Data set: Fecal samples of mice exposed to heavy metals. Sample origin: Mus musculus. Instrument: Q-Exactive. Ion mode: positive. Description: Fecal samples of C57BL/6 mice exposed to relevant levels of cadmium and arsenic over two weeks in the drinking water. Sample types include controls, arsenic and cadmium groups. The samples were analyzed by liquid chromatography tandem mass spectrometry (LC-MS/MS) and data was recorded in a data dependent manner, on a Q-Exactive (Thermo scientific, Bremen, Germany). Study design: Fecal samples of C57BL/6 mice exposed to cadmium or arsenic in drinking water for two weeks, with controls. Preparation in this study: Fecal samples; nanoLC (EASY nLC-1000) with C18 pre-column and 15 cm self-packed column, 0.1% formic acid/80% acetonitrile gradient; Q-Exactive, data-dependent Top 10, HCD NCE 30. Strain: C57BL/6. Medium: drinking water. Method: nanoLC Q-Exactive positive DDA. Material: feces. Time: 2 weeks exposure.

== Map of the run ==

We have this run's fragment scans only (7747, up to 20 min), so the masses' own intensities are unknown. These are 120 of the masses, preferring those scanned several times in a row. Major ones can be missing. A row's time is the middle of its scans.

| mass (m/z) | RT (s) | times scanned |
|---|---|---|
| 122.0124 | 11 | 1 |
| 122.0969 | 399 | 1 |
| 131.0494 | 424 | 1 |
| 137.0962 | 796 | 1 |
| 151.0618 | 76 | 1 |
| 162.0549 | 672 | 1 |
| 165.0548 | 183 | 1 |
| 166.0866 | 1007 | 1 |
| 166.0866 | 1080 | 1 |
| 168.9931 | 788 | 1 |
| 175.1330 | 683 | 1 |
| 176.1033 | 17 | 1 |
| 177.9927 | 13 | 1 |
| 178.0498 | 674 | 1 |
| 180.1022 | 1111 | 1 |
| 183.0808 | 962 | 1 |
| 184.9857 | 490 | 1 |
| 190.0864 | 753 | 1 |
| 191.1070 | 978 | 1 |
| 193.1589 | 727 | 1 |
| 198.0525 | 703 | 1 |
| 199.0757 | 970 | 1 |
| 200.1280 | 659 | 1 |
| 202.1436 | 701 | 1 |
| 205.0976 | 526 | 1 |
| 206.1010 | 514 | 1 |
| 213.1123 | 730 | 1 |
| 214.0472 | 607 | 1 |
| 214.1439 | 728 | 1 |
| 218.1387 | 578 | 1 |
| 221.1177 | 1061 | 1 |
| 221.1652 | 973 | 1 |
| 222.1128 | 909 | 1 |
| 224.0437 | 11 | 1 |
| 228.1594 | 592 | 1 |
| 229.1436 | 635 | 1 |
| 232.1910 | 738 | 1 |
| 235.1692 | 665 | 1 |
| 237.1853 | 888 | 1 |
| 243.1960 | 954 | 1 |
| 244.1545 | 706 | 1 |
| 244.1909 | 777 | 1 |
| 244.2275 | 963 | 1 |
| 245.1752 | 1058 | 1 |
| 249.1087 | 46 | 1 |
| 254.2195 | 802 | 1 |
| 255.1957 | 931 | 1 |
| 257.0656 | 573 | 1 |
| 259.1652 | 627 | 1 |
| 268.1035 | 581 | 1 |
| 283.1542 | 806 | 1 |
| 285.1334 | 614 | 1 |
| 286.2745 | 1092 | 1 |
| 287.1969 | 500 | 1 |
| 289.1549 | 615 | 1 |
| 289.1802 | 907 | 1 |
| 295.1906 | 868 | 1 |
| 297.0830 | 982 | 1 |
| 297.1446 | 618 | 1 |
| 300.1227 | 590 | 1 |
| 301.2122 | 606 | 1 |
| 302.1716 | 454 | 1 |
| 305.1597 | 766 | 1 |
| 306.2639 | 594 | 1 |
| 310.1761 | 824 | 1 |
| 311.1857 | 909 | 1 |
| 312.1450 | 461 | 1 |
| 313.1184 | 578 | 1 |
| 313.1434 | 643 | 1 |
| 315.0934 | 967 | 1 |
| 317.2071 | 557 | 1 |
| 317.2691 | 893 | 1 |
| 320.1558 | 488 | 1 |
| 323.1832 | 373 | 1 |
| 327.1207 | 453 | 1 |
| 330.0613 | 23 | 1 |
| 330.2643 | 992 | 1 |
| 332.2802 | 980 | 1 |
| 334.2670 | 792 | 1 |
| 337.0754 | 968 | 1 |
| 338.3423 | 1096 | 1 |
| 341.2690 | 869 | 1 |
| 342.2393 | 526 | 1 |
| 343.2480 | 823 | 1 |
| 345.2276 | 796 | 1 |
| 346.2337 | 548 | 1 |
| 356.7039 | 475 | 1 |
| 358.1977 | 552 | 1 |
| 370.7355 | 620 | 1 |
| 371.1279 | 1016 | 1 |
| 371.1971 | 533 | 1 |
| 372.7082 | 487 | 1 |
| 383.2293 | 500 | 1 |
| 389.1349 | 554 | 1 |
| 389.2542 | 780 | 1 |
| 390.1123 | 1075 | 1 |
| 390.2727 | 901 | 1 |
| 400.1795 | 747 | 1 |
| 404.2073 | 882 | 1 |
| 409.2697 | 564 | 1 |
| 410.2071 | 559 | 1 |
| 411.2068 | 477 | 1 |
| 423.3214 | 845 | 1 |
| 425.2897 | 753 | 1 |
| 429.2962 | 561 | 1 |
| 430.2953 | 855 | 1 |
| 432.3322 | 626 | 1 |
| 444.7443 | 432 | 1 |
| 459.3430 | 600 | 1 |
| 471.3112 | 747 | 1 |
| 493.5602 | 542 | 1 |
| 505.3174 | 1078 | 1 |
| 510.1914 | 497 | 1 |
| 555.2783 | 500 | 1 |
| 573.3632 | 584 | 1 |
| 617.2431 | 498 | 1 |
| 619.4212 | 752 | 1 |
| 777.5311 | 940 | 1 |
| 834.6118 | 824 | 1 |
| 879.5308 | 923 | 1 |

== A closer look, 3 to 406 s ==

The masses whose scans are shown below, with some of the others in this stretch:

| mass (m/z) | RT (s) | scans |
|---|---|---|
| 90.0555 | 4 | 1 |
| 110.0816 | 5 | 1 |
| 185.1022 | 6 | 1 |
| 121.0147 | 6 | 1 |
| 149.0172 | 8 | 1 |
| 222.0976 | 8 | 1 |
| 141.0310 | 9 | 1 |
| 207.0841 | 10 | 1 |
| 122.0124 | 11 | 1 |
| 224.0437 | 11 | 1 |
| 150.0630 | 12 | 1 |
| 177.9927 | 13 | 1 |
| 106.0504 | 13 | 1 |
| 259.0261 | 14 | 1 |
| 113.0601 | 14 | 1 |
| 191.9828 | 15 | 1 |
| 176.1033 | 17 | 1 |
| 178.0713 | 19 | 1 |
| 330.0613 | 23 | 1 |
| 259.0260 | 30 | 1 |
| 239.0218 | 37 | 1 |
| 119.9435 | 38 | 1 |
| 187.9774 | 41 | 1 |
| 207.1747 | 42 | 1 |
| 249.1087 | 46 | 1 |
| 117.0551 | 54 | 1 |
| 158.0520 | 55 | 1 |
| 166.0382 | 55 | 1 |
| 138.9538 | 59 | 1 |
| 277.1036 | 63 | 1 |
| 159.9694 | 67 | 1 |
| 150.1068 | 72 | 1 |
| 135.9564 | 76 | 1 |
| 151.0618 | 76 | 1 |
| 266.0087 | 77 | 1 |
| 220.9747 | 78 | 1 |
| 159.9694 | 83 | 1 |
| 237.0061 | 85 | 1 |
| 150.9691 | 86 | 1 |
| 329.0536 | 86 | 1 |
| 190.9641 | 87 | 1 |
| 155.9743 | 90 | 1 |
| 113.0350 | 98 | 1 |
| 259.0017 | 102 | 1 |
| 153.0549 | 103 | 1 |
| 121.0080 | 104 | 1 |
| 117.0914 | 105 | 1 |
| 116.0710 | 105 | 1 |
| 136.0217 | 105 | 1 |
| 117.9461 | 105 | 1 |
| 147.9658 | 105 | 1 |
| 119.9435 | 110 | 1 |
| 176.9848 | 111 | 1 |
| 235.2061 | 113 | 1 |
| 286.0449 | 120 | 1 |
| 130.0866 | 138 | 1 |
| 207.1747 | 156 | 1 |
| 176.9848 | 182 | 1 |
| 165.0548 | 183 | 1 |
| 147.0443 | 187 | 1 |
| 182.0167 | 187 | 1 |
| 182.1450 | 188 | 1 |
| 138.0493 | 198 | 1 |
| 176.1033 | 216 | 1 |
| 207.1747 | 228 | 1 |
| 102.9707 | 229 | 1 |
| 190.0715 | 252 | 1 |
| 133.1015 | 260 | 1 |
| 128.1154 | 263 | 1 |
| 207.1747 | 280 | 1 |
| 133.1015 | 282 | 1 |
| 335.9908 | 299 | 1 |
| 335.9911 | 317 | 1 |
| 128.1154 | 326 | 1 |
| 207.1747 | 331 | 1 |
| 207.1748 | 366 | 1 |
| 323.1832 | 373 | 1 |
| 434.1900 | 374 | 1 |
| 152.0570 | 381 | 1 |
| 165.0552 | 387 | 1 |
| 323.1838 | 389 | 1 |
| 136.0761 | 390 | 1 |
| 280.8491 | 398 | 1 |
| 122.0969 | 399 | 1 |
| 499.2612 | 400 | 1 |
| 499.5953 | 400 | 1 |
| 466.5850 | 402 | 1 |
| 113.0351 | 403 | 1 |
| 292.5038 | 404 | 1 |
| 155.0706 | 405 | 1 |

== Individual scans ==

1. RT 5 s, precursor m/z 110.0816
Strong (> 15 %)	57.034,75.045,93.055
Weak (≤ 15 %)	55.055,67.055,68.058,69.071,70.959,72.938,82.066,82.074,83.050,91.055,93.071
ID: Tentatively Glycerol, OCC(O)CO (C3H8O3, [M+NH4]+).
Peaks:
  57.034 C3H5O+ (2 H2O + NH3 lost)
  75.045 C3H7O2+ (H2O + NH3 lost)
  93.055 C3H9O3+ (NH3 lost)
Possible structures for C3H8O3 [M+NH4]+ (probability):
  Glycerol, OCC(O)CO 0.53
  not listed 0.47

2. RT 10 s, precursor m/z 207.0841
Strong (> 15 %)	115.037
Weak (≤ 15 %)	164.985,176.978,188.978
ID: Appears at about the same time as scan 1, and together they fit one molecule, C3H8O3, as [M+NH4]+ there and [2M+Na]+ here. So this ion is probably C6H16NaO6+.
Peaks:
  115.037 C3H8NaO3+ (C3H8O3 lost)

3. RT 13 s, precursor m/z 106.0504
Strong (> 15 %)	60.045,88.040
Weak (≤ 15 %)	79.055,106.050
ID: The ion is C3H8NO3+. Class: Carboxylic acids and derivatives. May be an in-source fragment.
Peaks:
  60.045 C2H6NO+ (CH2O2 lost)
  88.040 C3H6NO2+ (H2O lost)
  106.050 C3H8NO3+ precursor

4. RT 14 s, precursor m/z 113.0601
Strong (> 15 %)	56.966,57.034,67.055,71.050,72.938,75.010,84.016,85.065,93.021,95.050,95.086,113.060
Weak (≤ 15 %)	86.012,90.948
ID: C6H9O2+; most likely C6H8O2 as [M+H]+. No structure assigned.
Peaks:
  57.034 C3H5O+ (C3H4O lost)
  67.055 C5H7+ (CH2O2 lost)
  71.050 C4H7O+ (C2H2O lost)
  85.065 C5H9O+ (CO lost)
  95.050 C6H7O+ (H2O lost)
  113.060 C6H9O2+ precursor

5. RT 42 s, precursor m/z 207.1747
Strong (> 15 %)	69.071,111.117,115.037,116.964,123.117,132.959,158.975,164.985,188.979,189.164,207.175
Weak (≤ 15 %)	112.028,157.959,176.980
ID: C14H23O+; most likely C14H22O as [M+H]+. No structure assigned.

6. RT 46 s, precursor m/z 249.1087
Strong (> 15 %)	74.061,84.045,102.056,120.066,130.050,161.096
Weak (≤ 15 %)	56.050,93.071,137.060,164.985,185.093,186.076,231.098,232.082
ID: C9H17N2O6+; most likely C9H16N2O6 as [M+H]+. No structure assigned. Class: Carboxylic acids and derivatives.
Peaks:
  56.050 C3H6N+
  74.061 C3H8NO+
  84.045 C4H6NO+
  93.071 C7H9+
  102.056 C4H8NO2+
  120.066 C4H10NO3+
  130.050 C5H8NO3+
  137.060 C8H9O2+
  185.093 C8H13N2O3+ (CH2O2 + H2O lost)
  186.076 C8H12NO4+ (CH5NO2 lost)
  231.098 C9H15N2O5+ (H2O lost)
  232.082 C9H14NO6+ (NH3 lost)
Possible structures for C9H16N2O6 [M+H]+ (probability):
  gamma-glutamylthreonine, CC(O)C(NC(=O)CCC(N)C(=O)O)C(=O)O 0.43
  not listed 0.57

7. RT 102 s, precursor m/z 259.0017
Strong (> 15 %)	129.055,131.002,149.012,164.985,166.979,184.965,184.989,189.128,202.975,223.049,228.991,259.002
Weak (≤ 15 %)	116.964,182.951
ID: Probably not a sample metabolite as such: iron adduct ion, FeC7H11N2O5+.

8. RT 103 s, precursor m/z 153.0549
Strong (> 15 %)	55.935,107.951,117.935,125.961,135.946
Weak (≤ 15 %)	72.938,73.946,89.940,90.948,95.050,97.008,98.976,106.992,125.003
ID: The ion is C8H9O3+. Another ion of the same compound would help confirm this. Much of the strong signal is not assigned to this ion.

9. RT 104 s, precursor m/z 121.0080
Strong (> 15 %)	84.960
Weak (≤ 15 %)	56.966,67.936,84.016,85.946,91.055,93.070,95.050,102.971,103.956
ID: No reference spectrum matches. Formula: undetermined.

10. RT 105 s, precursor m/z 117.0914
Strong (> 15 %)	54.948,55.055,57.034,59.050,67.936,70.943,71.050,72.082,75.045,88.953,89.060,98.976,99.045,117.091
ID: C6H13O2+; most likely C6H12O2 as [M+H]+. No structure assigned.

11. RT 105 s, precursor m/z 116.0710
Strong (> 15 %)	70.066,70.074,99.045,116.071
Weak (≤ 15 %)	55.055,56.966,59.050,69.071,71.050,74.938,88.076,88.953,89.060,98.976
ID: C5H10NO2+; most likely C5H9NO2 as [M+H]+. No structure assigned.
Peaks:
  55.055 C4H7+ (CH3NO2 lost)
  59.050 C3H7O+ (C2H3NO lost)
  70.066 C4H8N+ (CH2O2 lost)
  71.050 C4H7O+ (CH3NO lost)
  88.076 C4H10NO+ (CO lost)
  89.060 C4H9O2+ (HCN lost)
  99.045 C5H7O2+ (NH3 lost)
  116.071 C5H10NO2+ precursor

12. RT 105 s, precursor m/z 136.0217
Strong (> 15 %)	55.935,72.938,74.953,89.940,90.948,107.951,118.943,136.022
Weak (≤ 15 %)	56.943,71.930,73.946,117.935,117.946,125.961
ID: Reads as inorganic or metal-containing ion.

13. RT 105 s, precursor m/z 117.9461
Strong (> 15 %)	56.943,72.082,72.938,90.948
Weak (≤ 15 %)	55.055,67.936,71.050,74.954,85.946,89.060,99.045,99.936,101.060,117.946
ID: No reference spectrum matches. Formula: undetermined.

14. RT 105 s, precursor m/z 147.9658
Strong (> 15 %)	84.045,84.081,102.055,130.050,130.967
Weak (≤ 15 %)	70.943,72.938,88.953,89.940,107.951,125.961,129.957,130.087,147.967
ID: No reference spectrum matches. Formula: undetermined.

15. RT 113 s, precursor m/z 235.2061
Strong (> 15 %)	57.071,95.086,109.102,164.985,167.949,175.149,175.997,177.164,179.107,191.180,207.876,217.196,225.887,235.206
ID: The ion is C16H27O+.
Peaks:
  57.071 C4H9+
  95.086 C7H11+
  109.102 C8H13+
  175.149 C13H19+ (C3H8O lost)
  177.164 C13H21+ (C3H6O lost)
  191.180 C14H23+ (C2H4O lost)
  217.196 C16H25+ (H2O lost)
  235.206 C16H27O+ precursor

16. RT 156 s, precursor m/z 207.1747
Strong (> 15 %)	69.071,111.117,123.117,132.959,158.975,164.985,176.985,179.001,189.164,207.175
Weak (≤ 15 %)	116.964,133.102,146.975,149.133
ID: C14H23O+; most likely C14H22O as [M+H]+. No structure assigned.

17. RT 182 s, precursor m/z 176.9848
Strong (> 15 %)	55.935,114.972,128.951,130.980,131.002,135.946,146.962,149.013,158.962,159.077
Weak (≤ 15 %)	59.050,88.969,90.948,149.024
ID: Reads as inorganic or metal-containing ion.

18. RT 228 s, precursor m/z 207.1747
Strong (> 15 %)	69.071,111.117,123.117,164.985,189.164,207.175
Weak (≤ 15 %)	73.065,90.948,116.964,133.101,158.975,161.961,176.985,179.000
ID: C14H23O+; most likely C14H22O as [M+H]+. No structure assigned.

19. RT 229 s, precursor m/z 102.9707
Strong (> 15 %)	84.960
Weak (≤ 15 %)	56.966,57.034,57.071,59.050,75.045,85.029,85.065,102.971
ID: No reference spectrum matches. Formula: undetermined. Neutral losses: H2O to 84.960, CH2O2 to 56.966.

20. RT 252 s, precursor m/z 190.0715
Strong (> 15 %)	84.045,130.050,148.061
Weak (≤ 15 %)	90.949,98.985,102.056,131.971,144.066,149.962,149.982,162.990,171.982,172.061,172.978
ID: C7H12NO5+; most likely C7H11NO5 as [M+H]+. No structure assigned.
Peaks:
  84.045 C4H6NO+
  102.056 C4H8NO2+ (C3H4O3 lost)
  130.050 C5H8NO3+ (C2H4O2 lost)
  144.066 C6H10NO3+ (CH2O2 lost)
  148.061 C5H10NO4+ (C2H2O lost)
  172.061 C7H10NO4+ (H2O lost)
Possible structures for C7H11NO5 [M+H]+ (probability):
  N-acetyl-dl-glutamic acid, CC(=O)NC(CCC(=O)O)C(=O)O 0.34
  not listed 0.66

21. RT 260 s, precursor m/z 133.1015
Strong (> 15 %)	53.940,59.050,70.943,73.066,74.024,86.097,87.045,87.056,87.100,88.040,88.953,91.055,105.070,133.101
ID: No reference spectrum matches. Formula: undetermined. Neutral losses: C2H4 to 105.070, C3H6 to 91.055. By mass alone: 105.070 C8H9+, 91.055 C7H7+.

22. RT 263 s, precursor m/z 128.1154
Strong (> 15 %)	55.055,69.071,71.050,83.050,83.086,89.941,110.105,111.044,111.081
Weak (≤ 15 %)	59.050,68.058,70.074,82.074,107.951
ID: C8H15O+; most likely C8H14O as [M+H]+. No structure assigned. The selected precursor is its M+1 isotope peak.

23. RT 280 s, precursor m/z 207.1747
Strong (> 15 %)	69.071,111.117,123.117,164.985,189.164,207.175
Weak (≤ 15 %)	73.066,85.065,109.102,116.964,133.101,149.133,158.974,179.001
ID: C14H23O+; most likely C14H22O as [M+H]+. No structure assigned.
Peaks:
  69.071 C5H9+
  73.066 C4H9O+
  85.065 C5H9O+
  109.102 C8H13+ (C6H10O lost)
  111.117 C8H15+ (C6H8O lost)
  123.117 C9H15+ (C5H8O lost)
  133.101 C10H13+ (C4H10O lost)
  149.133 C11H17+ (C3H6O lost)
  189.164 C14H21+ (H2O lost)
  207.175 C14H23O+ precursor
Possible structures for C14H22O [M+H]+ (probability):
  CC(=O)C(C)=CC1C(C)=CCCC1(C)C 0.25
  1-(2,6,6-Trimethyl-2-cyclohexen-1-yl)-1-penten-3-one, CCC(=O)C=CC1C(C)=CCCC1(C)C 0.06
  not listed 0.69

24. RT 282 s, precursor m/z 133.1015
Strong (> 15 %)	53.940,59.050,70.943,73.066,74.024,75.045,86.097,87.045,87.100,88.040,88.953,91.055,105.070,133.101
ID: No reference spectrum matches. Formula: undetermined. Neutral losses: C2H4 to 105.070, C3H6 to 91.055. By mass alone: 105.070 C8H9+, 91.055 C7H7+.

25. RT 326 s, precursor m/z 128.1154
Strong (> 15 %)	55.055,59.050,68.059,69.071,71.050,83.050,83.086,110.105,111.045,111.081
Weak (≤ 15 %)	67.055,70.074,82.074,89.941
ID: C8H15O+; most likely C8H14O as [M+H]+. No structure assigned. The selected precursor is its M+1 isotope peak.

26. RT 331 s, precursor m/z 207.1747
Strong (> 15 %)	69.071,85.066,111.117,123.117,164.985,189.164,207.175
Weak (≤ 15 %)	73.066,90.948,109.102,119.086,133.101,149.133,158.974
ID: C14H23O+; most likely C14H22O as [M+H]+. No structure assigned.
Peaks:
  69.071 C5H9+
  73.066 C4H9O+
  85.066 C5H9O+
  109.102 C8H13+ (C6H10O lost)
  111.117 C8H15+ (C6H8O lost)
  119.086 C9H11+ (C5H12O lost)
  123.117 C9H15+ (C5H8O lost)
  133.101 C10H13+ (C4H10O lost)
  149.133 C11H17+ (C3H6O lost)
  189.164 C14H21+ (H2O lost)
  207.175 C14H23O+ precursor
Possible structures for C14H22O [M+H]+ (probability):
  CC(=O)C(C)=CC1C(C)=CCCC1(C)C 0.25
  1-(2,6,6-Trimethyl-2-cyclohexen-1-yl)-1-penten-3-one, CCC(=O)C=CC1C(C)=CCCC1(C)C 0.06
  not listed 0.69

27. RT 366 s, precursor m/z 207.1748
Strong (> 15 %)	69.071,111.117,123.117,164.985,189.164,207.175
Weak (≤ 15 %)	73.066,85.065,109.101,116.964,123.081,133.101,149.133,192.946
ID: C14H23O+; most likely C14H22O as [M+H]+. No structure assigned.
Peaks:
  69.071 C5H9+
  73.066 C4H9O+
  85.065 C5H9O+
  109.101 C8H13+ (C6H10O lost)
  111.117 C8H15+ (C6H8O lost)
  123.081 C8H11O+ (C6H12 lost)
  123.117 C9H15+ (C5H8O lost)
  133.101 C10H13+ (C4H10O lost)
  149.133 C11H17+ (C3H6O lost)
  189.164 C14H21+ (H2O lost)
  207.175 C14H23O+ precursor
Possible structures for C14H22O [M+H]+ (probability):
  CC(=O)C(C)=CC1C(C)=CCCC1(C)C 0.25
  1-(2,6,6-Trimethyl-2-cyclohexen-1-yl)-1-penten-3-one, CCC(=O)C=CC1C(C)=CCCC1(C)C 0.06
  not listed 0.69

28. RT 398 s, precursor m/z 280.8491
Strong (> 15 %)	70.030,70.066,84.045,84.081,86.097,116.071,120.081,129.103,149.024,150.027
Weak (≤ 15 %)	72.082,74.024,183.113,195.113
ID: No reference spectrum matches. Formula: undetermined. By mass alone: 74.024 C2H4NO2+, 72.082 C4H10N+, 70.066 C4H8N+, 70.030 C3H4NO+.

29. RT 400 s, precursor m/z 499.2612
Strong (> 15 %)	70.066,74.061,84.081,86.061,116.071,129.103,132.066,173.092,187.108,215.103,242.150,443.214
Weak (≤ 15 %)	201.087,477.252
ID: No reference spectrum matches. Ranked ion formulas (unconfirmed): C19H39N4O11+, score 0.20. By mass alone: 173.092 C7H13N2O3+, 132.066 C5H10NO3+, 116.071 C5H10NO2+, 86.061 C4H8NO+, 84.081 C5H10N+, 74.061 C3H8NO+, 70.066 C4H8N+.

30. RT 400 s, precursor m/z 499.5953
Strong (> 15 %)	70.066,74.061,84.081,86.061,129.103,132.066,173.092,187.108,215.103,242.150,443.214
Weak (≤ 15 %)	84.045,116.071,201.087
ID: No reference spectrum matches. Formula: undetermined. By mass alone: 173.092 C7H13N2O3+, 132.066 C5H10NO3+, 116.071 C5H10NO2+, 86.061 C4H8NO+, 84.081 C5H10N+, 84.045 C4H6NO+, 74.061 C3H8NO+, 70.066 C4H8N+.

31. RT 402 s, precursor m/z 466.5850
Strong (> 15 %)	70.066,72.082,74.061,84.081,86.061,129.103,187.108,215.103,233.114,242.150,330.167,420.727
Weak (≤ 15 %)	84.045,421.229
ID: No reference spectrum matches. Formula: undetermined. By mass alone: 86.061 C4H8NO+, 84.081 C5H10N+, 84.045 C4H6NO+, 74.061 C3H8NO+, 72.082 C4H10N+, 70.066 C4H8N+.

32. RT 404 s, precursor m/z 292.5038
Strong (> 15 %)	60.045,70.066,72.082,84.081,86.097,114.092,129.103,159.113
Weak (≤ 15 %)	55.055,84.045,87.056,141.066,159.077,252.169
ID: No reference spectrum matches. Formula: undetermined. By mass alone: 87.056 C3H7N2O+, 86.097 C5H12N+, 84.081 C5H10N+, 84.045 C4H6NO+, 72.082 C4H10N+, 70.066 C4H8N+, 60.045 C2H6NO+, 55.055 C4H7+.

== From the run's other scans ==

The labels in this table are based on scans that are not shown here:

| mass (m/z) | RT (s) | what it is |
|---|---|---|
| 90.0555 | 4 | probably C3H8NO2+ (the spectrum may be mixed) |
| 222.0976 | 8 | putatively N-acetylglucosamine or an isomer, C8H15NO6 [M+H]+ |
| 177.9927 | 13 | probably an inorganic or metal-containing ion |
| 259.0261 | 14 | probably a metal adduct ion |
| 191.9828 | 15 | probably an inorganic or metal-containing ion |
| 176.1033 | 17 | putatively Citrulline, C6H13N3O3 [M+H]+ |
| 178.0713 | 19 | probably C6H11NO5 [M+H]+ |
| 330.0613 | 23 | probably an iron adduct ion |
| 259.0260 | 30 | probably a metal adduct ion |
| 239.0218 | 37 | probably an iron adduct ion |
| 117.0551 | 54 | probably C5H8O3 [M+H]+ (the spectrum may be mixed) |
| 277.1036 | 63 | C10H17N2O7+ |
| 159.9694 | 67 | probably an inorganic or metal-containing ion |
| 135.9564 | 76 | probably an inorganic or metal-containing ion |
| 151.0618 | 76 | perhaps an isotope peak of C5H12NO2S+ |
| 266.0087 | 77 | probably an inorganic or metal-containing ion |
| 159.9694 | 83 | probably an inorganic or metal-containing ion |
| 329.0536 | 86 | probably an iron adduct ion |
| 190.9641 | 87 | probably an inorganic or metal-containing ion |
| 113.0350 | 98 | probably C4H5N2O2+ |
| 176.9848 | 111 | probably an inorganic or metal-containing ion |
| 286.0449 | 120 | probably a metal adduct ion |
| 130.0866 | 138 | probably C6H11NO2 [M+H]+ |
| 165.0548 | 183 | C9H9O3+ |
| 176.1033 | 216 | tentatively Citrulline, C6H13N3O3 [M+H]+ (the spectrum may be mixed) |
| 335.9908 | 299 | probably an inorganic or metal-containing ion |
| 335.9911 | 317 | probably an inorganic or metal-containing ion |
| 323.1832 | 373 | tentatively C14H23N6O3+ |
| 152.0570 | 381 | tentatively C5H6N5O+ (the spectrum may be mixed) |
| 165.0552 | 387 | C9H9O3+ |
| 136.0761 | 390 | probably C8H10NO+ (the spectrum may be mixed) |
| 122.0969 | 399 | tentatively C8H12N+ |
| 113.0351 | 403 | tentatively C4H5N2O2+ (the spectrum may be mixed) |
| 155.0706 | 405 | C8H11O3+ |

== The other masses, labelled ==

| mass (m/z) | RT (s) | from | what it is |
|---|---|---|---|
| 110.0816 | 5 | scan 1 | tentatively Glycerol, C3H8O3 [M+NH4]+ |
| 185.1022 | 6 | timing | probably [2M+H]+ of the molecule that gives 110.0816 (tentatively Glycerol) |
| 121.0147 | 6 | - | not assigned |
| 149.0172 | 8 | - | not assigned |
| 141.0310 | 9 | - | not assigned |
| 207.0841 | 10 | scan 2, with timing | probably [2M+Na]+ of the molecule that gives 110.0816 (tentatively Glycerol) |
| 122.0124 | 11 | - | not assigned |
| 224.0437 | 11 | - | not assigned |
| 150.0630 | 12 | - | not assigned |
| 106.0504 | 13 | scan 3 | C3H8NO3+ |
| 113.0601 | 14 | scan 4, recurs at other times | probably C6H8O2 [M+H]+ (perhaps background, or a peak's tail) |
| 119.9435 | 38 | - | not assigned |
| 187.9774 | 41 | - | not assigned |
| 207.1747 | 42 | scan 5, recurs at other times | probably C14H22O [M+H]+ (perhaps background, or a peak's tail) |
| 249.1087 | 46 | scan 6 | probably C9H16N2O6 [M+H]+ |
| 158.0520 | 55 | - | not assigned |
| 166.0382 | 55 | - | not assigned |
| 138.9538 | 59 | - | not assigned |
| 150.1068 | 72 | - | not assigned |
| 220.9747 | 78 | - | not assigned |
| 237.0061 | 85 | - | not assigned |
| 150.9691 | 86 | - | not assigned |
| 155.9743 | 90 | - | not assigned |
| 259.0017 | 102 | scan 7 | probably an iron adduct ion |
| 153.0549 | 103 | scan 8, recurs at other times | probably C8H9O3+ (the spectrum may be mixed) (perhaps background, or a peak's tail) |
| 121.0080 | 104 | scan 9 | not assigned |
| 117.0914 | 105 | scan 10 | probably C6H12O2 [M+H]+ |
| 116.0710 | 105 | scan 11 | probably C5H9NO2 [M+H]+ |
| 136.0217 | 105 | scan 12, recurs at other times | probably an inorganic or metal-containing ion (perhaps background, or a peak's tail) |
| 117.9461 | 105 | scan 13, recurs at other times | not assigned (perhaps background, or a peak's tail) |
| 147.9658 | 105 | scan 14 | not assigned |
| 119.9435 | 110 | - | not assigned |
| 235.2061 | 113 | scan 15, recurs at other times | C16H27O+ (perhaps background, or a peak's tail) |
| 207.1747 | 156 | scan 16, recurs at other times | probably C14H22O [M+H]+ (perhaps background, or a peak's tail) |
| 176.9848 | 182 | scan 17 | probably an inorganic or metal-containing ion |
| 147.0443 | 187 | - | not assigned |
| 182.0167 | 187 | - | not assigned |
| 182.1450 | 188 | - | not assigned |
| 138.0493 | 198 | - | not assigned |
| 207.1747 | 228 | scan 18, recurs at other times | probably C14H22O [M+H]+ (perhaps background, or a peak's tail) |
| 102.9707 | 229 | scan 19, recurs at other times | not assigned (perhaps background, or a peak's tail) |
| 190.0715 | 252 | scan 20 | probably C7H11NO5 [M+H]+ |
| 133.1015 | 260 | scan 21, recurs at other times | not assigned (perhaps background, or a peak's tail) |
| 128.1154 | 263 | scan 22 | perhaps an isotope peak of C8H15O+ |
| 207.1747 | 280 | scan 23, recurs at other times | probably C14H22O [M+H]+ (perhaps background, or a peak's tail) |
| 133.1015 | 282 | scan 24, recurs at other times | not assigned (perhaps background, or a peak's tail) |
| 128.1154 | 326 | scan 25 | perhaps an isotope peak of C8H15O+ |
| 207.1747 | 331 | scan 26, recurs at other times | probably C14H22O [M+H]+ (perhaps background, or a peak's tail) |
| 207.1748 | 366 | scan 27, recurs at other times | probably C14H22O [M+H]+ (perhaps background, or a peak's tail) |
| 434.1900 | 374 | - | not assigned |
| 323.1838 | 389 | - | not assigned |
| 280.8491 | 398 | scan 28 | not assigned |
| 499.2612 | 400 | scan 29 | not assigned |
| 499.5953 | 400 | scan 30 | not assigned |
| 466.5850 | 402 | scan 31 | not assigned |
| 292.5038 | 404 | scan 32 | not assigned |

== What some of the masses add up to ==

- At 5 s, 3 masses probably come from one molecule, tentatively Glycerol (C3H8O3): 110.0816 [M+NH4]+, 185.1022 [2M+H]+ and 207.0841 [2M+Na]+.